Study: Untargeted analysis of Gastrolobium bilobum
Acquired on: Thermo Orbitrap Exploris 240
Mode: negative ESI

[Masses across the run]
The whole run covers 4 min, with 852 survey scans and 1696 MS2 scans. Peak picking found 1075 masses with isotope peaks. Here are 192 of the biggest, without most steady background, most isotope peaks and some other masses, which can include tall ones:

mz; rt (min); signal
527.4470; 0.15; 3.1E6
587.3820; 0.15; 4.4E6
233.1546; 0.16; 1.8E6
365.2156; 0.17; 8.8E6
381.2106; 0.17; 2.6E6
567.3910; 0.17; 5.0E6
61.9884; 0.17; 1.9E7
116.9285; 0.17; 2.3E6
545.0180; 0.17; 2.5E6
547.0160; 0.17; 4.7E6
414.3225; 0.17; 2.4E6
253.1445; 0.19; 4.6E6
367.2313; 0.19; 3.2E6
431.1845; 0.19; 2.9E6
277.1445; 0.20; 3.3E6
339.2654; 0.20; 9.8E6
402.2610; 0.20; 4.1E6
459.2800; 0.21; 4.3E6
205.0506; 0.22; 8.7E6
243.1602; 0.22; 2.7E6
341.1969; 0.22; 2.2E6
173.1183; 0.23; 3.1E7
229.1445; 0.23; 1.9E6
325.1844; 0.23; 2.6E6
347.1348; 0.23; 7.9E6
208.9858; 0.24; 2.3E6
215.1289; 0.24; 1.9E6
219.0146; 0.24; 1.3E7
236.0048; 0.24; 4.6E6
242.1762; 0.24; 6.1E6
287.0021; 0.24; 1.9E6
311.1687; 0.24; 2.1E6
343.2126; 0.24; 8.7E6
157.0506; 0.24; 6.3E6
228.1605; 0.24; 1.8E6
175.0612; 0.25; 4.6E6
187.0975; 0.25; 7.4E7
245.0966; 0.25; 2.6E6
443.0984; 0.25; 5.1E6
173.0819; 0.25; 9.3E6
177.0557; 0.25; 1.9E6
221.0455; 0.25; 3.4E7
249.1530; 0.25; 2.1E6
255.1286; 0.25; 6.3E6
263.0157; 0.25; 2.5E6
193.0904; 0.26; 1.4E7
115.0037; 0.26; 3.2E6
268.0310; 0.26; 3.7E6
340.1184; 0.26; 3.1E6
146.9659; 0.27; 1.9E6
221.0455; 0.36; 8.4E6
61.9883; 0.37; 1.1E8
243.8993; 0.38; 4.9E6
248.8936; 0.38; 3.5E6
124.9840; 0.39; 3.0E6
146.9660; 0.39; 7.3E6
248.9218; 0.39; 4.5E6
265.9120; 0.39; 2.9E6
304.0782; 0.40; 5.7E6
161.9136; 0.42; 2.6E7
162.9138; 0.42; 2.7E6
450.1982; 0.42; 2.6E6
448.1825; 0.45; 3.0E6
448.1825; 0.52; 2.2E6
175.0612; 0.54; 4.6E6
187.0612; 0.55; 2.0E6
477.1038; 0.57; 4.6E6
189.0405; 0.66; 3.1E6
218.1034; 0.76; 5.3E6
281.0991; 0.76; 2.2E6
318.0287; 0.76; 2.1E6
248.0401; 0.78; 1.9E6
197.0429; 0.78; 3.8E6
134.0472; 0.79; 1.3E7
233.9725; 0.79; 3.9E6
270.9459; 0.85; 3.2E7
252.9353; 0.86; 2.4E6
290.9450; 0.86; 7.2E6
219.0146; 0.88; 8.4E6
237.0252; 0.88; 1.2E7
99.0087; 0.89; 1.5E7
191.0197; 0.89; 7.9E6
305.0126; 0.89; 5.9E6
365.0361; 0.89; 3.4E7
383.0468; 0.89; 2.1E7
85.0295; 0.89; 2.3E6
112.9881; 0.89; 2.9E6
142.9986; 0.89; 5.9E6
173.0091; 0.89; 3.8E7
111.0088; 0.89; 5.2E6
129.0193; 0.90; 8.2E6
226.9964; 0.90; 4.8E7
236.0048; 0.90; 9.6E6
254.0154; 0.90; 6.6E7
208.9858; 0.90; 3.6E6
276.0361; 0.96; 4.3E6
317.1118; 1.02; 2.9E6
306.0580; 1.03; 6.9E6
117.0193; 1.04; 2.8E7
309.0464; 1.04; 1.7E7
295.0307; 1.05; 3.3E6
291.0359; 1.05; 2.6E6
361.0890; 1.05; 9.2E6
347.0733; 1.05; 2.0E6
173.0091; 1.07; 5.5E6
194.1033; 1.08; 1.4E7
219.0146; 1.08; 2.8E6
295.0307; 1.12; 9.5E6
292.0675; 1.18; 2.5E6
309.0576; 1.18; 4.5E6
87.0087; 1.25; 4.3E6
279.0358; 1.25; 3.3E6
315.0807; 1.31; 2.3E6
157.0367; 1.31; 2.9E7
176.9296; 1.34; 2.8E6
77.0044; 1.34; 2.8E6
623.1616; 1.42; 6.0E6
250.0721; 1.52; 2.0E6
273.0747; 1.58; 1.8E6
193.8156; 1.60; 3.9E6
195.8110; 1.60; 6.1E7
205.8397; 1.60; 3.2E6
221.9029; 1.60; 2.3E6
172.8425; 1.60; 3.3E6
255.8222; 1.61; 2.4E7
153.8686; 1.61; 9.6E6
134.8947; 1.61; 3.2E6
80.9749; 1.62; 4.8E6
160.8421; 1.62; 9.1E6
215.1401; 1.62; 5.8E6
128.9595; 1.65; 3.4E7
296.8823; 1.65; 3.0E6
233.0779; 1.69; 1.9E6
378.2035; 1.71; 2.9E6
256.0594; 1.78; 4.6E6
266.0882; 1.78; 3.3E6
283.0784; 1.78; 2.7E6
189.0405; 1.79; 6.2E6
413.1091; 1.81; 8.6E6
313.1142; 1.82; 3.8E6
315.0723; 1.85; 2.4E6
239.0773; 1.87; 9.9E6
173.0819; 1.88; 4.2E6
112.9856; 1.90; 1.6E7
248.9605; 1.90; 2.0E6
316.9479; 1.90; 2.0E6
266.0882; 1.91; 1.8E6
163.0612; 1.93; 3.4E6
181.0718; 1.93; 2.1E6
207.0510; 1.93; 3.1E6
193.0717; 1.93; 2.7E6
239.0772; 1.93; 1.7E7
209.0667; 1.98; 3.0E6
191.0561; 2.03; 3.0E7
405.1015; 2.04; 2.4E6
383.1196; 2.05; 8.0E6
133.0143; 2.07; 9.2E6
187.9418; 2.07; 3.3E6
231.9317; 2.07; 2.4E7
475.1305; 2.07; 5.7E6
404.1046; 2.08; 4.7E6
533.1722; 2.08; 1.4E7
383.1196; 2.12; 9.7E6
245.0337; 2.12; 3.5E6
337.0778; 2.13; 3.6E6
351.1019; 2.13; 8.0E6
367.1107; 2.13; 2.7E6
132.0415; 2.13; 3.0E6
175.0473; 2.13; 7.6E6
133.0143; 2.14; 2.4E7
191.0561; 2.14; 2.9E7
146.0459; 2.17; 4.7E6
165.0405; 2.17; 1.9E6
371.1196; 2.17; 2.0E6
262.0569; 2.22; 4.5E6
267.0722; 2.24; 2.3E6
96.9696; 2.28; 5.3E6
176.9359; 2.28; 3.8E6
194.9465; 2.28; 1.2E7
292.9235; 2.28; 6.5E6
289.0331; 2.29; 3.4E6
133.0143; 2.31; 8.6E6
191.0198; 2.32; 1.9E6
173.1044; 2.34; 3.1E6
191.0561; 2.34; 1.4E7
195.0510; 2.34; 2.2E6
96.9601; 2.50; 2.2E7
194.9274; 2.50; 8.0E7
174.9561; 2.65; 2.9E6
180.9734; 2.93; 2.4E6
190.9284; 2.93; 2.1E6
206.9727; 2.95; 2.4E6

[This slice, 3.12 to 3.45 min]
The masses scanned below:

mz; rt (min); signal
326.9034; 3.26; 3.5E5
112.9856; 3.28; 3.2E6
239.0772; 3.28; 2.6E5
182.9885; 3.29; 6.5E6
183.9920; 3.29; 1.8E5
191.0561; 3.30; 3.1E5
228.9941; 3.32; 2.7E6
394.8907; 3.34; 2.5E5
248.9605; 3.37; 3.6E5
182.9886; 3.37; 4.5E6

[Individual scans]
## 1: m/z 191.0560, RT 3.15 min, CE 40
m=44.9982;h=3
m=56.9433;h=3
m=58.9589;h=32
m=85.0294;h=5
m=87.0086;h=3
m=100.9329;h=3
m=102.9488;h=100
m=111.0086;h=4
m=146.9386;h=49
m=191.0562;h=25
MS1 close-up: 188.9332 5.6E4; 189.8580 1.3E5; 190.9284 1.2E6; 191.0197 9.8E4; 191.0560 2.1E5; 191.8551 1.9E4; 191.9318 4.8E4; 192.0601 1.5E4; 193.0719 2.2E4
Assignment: Ion formula probably C7H11O6-. The call may need more than this one scan. Much of the strong signal is not assigned to this ion. The spectrum may be mixed.

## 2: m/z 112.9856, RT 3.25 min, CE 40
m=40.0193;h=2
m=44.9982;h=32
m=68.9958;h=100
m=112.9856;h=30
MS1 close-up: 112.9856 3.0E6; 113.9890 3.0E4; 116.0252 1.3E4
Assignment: Ion formula C2F3O2-; adduct and structure open. Class: Carboxylic acids and derivatives. May be an in-source fragment.
Annotated peaks:
112.9856 = precursor
68.9958 = CF3-

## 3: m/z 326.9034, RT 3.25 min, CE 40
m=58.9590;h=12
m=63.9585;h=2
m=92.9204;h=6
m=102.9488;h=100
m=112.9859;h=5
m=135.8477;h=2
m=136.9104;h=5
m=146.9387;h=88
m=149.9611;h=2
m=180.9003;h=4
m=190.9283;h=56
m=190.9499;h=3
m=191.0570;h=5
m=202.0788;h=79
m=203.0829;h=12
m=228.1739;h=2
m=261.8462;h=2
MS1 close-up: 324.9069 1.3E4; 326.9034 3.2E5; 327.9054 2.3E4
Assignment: Reads as inorganic or metal-containing ion.

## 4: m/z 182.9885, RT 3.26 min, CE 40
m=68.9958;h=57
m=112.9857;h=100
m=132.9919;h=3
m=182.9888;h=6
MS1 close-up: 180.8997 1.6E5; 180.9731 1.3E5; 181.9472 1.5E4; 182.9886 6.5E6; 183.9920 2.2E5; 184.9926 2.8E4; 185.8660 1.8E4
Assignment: Ion formula C3HF6O2-; adduct and structure open.
Annotated peaks:
182.9888 = precursor
112.9857 = C2F3O2-
68.9958 = CF3-

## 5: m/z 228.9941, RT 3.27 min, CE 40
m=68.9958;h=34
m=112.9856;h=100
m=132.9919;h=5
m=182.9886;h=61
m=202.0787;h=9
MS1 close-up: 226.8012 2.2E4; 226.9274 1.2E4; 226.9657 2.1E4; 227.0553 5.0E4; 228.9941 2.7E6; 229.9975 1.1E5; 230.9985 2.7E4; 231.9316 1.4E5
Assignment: Ion formula C4H3F6O4-; adduct and structure open. Class: Organooxygen compounds.
Annotated peaks:
182.9886 = C3HF6O2-
132.9919 = C2HF4O2-
112.9856 = C2F3O2-
68.9958 = CF3-

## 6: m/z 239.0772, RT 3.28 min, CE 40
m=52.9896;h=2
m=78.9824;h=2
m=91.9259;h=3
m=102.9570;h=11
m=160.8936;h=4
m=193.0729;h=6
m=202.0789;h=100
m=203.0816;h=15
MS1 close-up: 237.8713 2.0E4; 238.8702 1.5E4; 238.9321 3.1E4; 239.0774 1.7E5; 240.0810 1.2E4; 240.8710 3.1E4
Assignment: Ion formula probably C8H15O8-. Much of the strong signal is not assigned to this ion.

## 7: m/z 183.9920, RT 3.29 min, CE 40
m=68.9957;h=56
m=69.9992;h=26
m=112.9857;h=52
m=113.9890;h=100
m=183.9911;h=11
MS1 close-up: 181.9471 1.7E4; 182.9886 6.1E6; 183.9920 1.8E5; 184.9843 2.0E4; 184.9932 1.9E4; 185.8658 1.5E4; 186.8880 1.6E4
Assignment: Ion formula probably C3HF6O2-. The selected precursor is its M+1 isotope peak.

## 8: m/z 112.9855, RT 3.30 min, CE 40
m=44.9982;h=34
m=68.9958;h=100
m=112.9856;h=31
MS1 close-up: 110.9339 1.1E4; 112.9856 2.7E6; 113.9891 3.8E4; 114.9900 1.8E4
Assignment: Ion formula C2F3O2-; adduct and structure open. Class: Carboxylic acids and derivatives. May be an in-source fragment.
Annotated peaks:
112.9856 = precursor
68.9958 = CF3-

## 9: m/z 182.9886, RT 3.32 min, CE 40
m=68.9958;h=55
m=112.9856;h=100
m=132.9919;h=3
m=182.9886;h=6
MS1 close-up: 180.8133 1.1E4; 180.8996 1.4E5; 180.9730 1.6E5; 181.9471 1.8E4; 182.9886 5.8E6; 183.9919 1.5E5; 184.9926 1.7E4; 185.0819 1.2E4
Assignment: Ion formula C3HF6O2-; adduct and structure open.
Annotated peaks:
182.9886 = precursor
112.9856 = C2F3O2-
68.9958 = CF3-

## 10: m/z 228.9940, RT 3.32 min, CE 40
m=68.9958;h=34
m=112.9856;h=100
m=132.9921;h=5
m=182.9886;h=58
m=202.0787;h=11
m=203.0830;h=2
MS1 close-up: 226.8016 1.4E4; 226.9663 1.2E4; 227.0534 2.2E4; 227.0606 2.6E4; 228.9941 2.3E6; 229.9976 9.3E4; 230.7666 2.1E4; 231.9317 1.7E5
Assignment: Ion formula C4H3F6O4-; adduct and structure open. Class: Organooxygen compounds.
Annotated peaks:
182.9886 = C3HF6O2-
132.9921 = C2HF4O2-
112.9856 = C2F3O2-
68.9958 = CF3-

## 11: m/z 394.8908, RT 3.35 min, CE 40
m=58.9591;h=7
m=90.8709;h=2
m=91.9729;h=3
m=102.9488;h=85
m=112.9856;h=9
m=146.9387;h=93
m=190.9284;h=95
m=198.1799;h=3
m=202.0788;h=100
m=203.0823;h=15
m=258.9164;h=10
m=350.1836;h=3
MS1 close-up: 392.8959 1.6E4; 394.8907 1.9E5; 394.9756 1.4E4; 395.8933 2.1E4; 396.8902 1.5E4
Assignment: Reads as inorganic or metal-containing ion.

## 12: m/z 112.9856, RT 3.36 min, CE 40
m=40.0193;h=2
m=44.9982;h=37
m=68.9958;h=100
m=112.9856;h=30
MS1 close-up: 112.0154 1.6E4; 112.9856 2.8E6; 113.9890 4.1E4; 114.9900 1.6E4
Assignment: Ion formula C2F3O2-; adduct and structure open. Class: Carboxylic acids and derivatives. May be an in-source fragment.
Annotated peaks:
112.9856 = precursor
68.9958 = CF3-

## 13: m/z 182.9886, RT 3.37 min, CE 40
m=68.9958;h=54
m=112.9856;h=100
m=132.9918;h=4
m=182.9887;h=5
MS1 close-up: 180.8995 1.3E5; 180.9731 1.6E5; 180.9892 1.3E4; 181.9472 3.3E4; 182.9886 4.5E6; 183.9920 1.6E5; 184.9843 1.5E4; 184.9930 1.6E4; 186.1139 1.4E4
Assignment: Ion formula C3HF6O2-; adduct and structure open.
Annotated peaks:
182.9887 = precursor
112.9856 = C2F3O2-
68.9958 = CF3-

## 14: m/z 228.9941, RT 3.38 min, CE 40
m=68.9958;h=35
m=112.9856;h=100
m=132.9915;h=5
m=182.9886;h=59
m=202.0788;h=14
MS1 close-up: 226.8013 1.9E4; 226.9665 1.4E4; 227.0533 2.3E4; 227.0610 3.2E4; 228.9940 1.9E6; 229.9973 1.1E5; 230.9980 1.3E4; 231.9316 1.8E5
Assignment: Ion formula C4H3F6O4-; adduct and structure open. Class: Organooxygen compounds.
Annotated peaks:
182.9886 = C3HF6O2-
132.9915 = C2HF4O2-
112.9856 = C2F3O2-
68.9958 = CF3-

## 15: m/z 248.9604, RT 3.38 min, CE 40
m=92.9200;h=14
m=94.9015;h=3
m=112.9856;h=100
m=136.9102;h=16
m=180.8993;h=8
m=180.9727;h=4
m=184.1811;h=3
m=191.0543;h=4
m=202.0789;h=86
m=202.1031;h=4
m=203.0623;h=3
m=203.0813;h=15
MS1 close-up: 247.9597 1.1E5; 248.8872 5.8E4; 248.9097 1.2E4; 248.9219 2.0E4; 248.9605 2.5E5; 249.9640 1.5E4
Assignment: Reads as inorganic or metal-containing ion.

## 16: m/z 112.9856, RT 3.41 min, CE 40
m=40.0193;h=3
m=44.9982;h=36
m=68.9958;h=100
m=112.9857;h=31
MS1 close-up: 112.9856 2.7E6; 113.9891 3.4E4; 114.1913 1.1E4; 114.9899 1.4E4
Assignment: Ion formula C2F3O2-; adduct and structure open. Class: Carboxylic acids and derivatives. May be an in-source fragment.
Annotated peaks:
112.9857 = precursor
68.9958 = CF3-

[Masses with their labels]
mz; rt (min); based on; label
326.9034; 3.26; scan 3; probably an inorganic or metal-containing ion
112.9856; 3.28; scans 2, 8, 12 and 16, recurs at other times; C2F3O2- (perhaps background, or a peak's tail)
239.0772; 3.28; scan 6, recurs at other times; tentatively C8H15O8- (the spectrum may be mixed) (perhaps background, or a peak's tail)
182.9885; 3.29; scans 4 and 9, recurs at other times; C3HF6O2- (perhaps background, or a peak's tail)
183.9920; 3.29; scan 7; perhaps an isotope peak of C3HF6O2-
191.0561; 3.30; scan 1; tentatively C7H11O6- (the spectrum may be mixed)
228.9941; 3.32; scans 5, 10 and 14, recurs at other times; C4H3F6O4- (perhaps background, or a peak's tail)
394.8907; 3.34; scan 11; probably an inorganic or metal-containing ion
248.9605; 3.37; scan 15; probably an inorganic or metal-containing ion
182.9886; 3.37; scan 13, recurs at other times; C3HF6O2- (perhaps background, or a peak's tail)